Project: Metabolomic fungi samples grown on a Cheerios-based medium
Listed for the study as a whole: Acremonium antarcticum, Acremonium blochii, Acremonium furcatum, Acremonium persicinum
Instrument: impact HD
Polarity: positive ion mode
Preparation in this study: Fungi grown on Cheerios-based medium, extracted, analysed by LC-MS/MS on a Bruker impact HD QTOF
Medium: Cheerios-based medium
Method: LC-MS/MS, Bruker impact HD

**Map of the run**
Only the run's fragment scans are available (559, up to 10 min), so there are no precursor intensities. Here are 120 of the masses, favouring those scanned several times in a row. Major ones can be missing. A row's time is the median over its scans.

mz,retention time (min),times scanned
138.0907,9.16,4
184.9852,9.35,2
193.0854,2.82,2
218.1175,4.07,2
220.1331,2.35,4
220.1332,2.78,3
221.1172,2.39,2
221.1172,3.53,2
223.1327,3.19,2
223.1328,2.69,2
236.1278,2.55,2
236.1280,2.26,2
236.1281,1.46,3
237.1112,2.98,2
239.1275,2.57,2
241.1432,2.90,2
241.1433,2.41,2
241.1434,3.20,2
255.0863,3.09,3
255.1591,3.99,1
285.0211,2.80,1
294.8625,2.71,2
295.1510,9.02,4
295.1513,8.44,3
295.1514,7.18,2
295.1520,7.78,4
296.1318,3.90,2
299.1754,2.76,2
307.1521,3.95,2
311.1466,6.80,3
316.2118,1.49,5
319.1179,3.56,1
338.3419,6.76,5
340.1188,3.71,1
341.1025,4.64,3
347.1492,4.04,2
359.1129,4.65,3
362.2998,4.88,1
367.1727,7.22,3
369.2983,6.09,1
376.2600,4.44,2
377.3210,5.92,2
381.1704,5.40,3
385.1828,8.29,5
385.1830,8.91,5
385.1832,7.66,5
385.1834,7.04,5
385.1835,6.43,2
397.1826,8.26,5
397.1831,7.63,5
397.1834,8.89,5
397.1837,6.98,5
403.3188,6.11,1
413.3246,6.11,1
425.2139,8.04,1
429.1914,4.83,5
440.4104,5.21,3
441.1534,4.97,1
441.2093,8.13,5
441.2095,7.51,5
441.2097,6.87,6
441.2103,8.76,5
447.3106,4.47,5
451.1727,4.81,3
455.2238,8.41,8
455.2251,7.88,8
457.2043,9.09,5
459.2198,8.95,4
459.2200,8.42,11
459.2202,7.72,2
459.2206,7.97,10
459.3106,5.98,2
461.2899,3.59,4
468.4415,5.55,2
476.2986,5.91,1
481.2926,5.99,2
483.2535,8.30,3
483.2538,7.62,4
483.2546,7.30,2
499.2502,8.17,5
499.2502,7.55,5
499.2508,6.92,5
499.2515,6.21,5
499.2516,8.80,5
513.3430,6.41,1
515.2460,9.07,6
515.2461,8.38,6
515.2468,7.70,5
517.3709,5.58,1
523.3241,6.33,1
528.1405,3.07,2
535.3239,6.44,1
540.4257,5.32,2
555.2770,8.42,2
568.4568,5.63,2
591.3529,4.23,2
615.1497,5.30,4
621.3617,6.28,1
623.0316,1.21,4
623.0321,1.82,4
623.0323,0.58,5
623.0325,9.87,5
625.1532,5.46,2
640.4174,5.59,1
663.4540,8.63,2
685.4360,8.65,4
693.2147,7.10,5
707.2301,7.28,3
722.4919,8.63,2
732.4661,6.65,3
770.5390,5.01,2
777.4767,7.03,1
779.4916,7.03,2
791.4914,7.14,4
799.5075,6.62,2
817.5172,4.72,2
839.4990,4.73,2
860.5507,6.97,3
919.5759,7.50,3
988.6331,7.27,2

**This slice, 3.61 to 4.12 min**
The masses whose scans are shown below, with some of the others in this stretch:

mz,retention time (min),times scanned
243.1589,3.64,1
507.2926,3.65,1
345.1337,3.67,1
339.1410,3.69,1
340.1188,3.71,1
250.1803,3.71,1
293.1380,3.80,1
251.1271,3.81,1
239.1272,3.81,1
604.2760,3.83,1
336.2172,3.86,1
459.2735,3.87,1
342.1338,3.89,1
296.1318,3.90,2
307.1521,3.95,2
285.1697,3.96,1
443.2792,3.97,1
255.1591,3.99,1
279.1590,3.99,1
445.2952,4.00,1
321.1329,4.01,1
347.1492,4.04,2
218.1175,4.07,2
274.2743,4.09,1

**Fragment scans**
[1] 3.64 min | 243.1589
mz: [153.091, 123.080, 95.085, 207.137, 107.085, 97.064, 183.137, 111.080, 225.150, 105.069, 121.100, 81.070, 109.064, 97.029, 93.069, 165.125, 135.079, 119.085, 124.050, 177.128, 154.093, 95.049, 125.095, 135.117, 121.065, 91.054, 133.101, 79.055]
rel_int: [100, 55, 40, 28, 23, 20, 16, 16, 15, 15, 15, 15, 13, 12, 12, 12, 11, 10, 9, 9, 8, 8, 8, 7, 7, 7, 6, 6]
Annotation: Neutral losses: 2 H2O to 207.137, C2H4O2 to 183.137. C13H23O4+; most likely C13H22O4 as [M+H]+. No structure assigned.

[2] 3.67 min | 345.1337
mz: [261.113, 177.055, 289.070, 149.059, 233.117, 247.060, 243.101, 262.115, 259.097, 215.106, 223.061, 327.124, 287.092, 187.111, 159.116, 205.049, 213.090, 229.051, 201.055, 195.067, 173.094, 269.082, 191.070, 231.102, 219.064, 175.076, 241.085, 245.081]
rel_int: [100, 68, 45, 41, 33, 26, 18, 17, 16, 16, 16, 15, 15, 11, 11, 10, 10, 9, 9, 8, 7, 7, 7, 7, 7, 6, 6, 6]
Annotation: C19H21O6+; most likely C19H20O6 as [M+H]+. No structure assigned.

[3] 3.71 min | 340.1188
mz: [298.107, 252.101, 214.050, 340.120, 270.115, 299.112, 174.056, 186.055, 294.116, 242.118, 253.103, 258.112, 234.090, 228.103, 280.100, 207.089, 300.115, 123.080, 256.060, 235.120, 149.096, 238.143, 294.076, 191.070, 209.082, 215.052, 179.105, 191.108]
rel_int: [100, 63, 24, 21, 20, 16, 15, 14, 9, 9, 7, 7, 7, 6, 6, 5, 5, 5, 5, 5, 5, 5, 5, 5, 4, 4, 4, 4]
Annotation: C19H18NO5+; most likely C19H17NO5 as [M+H]+. No structure assigned.

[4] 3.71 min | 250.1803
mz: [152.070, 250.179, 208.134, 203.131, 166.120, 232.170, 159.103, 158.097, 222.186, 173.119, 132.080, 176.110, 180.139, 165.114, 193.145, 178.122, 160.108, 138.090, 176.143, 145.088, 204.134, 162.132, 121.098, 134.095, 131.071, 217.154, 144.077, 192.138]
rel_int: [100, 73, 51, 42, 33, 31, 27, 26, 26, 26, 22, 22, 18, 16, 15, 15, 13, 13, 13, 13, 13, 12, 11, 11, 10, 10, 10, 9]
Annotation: C15H24NO2+; most likely C15H23NO2 as [M+H]+. No structure assigned.
Ranked candidates for C15H23NO2 [M+H]+:
2-butanoyl-5,5-dimethyl-3-prop-2-enyliminocyclohexan-1-one, C=CCN=C1CC(C)(C)CC(=O)C1C(=O)CCC: 21%
C=CCN=C(CCC)C1=C(O)CC(C)(C)CC1=O: 8%
CCN(C=CC=C1C(=O)CC(C)(C)CC1=O)CC: 4%
not listed: 67%

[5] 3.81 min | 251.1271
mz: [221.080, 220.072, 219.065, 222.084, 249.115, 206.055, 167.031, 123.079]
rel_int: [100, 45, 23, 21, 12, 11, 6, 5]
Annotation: Best ion formula, uncertain: C14H19O4+. This scan alone may not settle the call.

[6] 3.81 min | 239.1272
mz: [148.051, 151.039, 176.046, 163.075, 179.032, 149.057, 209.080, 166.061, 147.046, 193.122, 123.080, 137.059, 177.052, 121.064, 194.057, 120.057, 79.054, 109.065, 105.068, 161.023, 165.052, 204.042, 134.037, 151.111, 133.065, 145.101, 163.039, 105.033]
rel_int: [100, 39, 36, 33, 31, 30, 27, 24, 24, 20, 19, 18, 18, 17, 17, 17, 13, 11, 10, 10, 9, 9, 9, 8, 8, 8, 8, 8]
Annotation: Neutral losses: CH2O2 to 193.122. Assigned product ions: 193.122 C12H17O2+, 163.075 C10H11O2+, 151.039 C8H7O3+, 121.064 C8H9O+, 109.065 C7H9O+, 79.054 C6H7+. C13H19O4+; most likely C13H18O4 as [M+H]+. No structure assigned.
Ranked candidates for C13H18O4 [M+H]+:
Allyltetramethoxybenzene, C=CCc1cc(OC)c(OC)c(OC)c1OC: 14%
1-(2,4,6-trimethoxy-3,5-dimethylphenyl)ethanone, COc1c(C)c(OC)c(C(C)=O)c(OC)c1C: 3%
not listed: 83%

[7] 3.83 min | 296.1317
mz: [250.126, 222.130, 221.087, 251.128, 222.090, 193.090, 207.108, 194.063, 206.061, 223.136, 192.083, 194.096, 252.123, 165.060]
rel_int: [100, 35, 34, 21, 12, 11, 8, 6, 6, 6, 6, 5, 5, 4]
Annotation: Neutral losses: CH2O2 to 250.126, C2H2O3 to 222.130. C15H22NO3S+; most likely C15H21NO3S as [M+H]+. No structure assigned.

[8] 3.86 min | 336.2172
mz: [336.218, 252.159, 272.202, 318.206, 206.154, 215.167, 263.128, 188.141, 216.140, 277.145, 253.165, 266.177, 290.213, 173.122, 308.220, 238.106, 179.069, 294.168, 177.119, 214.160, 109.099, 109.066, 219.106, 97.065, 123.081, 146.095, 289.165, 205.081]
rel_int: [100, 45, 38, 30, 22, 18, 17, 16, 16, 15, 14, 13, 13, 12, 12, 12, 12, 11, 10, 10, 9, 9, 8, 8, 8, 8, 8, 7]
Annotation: Assigned product ions: 318.206 C19H28NO3+, 277.145 C16H21O4+, 272.202 C18H26NO+, 263.128 C15H19O4+, 252.159 C14H22NO3+, 206.154 C13H20NO+. C19H30NO4+; most likely C19H29NO4 as [M+H]+. No structure assigned.
Ranked candidates for C19H29NO4 [M+H]+:
Cinnabaramide A, CCCCCCC1C(=O)NC2(C(O)C3C=CCCC3)C(=O)OC12C: 21%
not listed: 79%

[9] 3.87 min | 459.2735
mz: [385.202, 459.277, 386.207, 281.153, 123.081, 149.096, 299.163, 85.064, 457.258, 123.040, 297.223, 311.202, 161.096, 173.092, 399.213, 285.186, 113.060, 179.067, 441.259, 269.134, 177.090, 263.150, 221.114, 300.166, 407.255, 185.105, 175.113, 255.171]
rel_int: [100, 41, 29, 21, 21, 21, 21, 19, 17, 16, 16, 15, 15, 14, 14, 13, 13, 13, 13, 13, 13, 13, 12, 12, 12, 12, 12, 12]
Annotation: Neutral losses: H2O to 441.259. Best ion formula, uncertain: C27H39O6+.

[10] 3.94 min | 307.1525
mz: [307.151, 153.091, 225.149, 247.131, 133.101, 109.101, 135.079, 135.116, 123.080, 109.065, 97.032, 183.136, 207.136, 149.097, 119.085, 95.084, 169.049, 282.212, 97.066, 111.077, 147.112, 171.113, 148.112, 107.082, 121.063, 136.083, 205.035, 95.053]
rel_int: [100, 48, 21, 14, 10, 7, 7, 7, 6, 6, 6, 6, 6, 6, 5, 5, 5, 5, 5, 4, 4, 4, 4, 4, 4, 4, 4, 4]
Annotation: Neutral losses: C2H4O2 to 247.131. C15H24NaO5+; most likely C15H24O5 as [M+Na]+. No structure assigned. This ion alone may not settle the call.

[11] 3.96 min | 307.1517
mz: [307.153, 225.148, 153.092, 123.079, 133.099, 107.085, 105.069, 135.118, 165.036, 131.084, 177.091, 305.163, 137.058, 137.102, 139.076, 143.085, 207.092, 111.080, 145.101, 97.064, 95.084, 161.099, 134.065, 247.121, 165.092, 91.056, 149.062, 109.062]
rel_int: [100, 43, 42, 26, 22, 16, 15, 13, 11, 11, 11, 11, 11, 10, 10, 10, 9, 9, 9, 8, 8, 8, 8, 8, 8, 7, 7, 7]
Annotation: C15H24NaO5+; most likely C15H24O5 as [M+Na]+. No structure assigned. This ion alone may not settle the call.

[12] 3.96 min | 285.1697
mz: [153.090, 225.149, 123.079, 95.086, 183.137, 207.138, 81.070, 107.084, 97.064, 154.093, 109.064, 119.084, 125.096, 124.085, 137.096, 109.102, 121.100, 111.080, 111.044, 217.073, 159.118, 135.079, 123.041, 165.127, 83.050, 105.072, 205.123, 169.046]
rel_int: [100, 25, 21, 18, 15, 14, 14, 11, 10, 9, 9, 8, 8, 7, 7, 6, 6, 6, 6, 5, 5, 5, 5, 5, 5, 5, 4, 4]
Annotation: Appears at about the same time as scan 10, and together they fit one molecule, C15H24O5, as [M+Na]+ there and [M+H]+ here. So this ion is probably C15H25O5+.

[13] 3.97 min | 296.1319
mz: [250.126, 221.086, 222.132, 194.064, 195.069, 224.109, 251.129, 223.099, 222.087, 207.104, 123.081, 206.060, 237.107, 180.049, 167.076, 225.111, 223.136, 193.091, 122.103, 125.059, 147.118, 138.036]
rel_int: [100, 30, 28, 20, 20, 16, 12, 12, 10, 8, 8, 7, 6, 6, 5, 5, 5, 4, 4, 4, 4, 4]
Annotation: Neutral losses: CH2O2 to 250.126, C2H2O3 to 222.132. Assigned product ions: 250.126 C14H20NOS+, 222.132 C13H20NS+, 194.064 C10H12NOS+. C15H22NO3S+; most likely C15H21NO3S as [M+H]+. No structure assigned.

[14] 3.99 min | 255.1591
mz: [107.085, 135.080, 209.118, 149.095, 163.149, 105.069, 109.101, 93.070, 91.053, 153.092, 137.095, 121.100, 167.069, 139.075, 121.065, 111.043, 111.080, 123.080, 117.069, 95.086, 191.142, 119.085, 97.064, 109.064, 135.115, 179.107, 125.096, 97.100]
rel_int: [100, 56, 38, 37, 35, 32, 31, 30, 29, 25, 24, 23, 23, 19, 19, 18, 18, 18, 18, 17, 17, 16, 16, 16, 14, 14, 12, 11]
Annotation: C14H23O4+; most likely C14H22O4 as [M+H]+. No structure assigned.
Ranked candidates for C14H22O4 [M+H]+:
C=C1C(=O)OC(CCCCCCCC)C1C(=O)O: 46%
CC(C)CCC1OC(=O)C(C(=O)CC(C)C)=C1O: 3%
CC(C)C1CC(C2CC(C(C)C)C(=O)O2)OC1=O: 3%
not listed: 48%

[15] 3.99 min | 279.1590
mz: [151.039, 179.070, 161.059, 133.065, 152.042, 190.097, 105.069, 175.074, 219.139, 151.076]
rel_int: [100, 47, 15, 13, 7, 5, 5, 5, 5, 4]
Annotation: Composition C16H23O4+; not identified further.

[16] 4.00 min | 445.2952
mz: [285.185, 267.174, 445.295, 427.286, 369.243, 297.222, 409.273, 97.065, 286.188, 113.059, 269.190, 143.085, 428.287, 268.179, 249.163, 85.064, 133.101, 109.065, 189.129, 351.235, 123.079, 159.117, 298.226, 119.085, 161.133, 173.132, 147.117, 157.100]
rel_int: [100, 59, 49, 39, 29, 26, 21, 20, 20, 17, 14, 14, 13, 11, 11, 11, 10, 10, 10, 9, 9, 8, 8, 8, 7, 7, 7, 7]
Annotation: Fragments: 427.286 C27H39O4+, 285.185 C19H25O2+, 267.174 C19H23O+. C27H41O5+; most likely C27H40O5 as [M+H]+. No structure assigned.

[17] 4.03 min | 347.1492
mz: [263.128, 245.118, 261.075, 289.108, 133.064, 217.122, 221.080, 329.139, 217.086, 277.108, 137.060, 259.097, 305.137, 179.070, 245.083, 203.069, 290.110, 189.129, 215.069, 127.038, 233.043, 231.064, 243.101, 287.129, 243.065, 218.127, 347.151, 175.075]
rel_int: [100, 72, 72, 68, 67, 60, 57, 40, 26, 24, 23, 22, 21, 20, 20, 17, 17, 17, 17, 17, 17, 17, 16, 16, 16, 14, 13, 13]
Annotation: C19H23O6+; most likely C19H22O6 as [M+H]+. No structure assigned.

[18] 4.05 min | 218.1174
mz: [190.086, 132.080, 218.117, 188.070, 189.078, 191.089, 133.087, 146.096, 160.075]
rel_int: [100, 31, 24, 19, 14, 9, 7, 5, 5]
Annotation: Assigned product ions: 190.086 C11H12NO2+, 188.070 C11H10NO2+, 146.096 C10H12N+, 132.080 C9H10N+. Composition C13H16NO2+; not identified further.

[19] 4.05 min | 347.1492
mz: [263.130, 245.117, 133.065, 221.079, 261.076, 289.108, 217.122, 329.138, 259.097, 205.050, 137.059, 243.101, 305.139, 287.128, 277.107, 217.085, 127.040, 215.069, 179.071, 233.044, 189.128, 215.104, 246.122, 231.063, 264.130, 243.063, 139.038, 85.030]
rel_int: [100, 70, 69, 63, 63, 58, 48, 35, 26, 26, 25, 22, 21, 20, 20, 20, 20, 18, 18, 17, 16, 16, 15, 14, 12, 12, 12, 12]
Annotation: Neutral losses: H2O to 329.138, C2H2O to 305.139, C2H4O2 to 287.128. C19H23O6+; most likely C19H22O6 as [M+H]+. No structure assigned.

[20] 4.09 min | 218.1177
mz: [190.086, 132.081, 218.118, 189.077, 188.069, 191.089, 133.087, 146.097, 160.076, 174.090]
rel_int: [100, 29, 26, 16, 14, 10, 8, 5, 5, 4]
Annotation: Composition C13H16NO2+; not identified further.

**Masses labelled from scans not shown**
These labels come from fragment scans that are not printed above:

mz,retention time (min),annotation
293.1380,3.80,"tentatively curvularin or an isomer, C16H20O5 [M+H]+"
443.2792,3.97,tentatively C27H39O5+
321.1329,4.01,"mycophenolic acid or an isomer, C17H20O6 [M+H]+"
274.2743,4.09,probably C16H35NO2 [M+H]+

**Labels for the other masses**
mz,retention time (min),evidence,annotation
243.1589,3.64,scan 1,probably C13H22O4 [M+H]+
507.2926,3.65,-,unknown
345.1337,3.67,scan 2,probably C19H20O6 [M+H]+
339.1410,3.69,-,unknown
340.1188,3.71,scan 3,probably C19H17NO5 [M+H]+
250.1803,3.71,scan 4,probably C15H23NO2 [M+H]+
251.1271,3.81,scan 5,tentatively C14H19O4+
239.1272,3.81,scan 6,probably C13H18O4 [M+H]+
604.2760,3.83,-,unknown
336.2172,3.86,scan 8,probably C19H29NO4 [M+H]+
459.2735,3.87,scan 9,tentatively C27H39O6+
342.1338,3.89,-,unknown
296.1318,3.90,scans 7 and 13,probably C15H21NO3S [M+H]+
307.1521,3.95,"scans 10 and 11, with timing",probably [M+Na]+ of the molecule that gives 285.1697 (C15H24O5)
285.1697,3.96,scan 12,probably C15H24O5 [M+H]+
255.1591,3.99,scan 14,probably C14H22O4 [M+H]+
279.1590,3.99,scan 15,C16H23O4+
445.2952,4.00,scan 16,probably C27H40O5 [M+H]+
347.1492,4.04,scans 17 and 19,probably C19H22O6 [M+H]+
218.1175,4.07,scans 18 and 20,C13H16NO2+

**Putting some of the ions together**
- At 3.96 min, 2 masses probably come from one molecule, C15H24O5: 285.1697 [M+H]+ and 307.1521 [M+Na]+.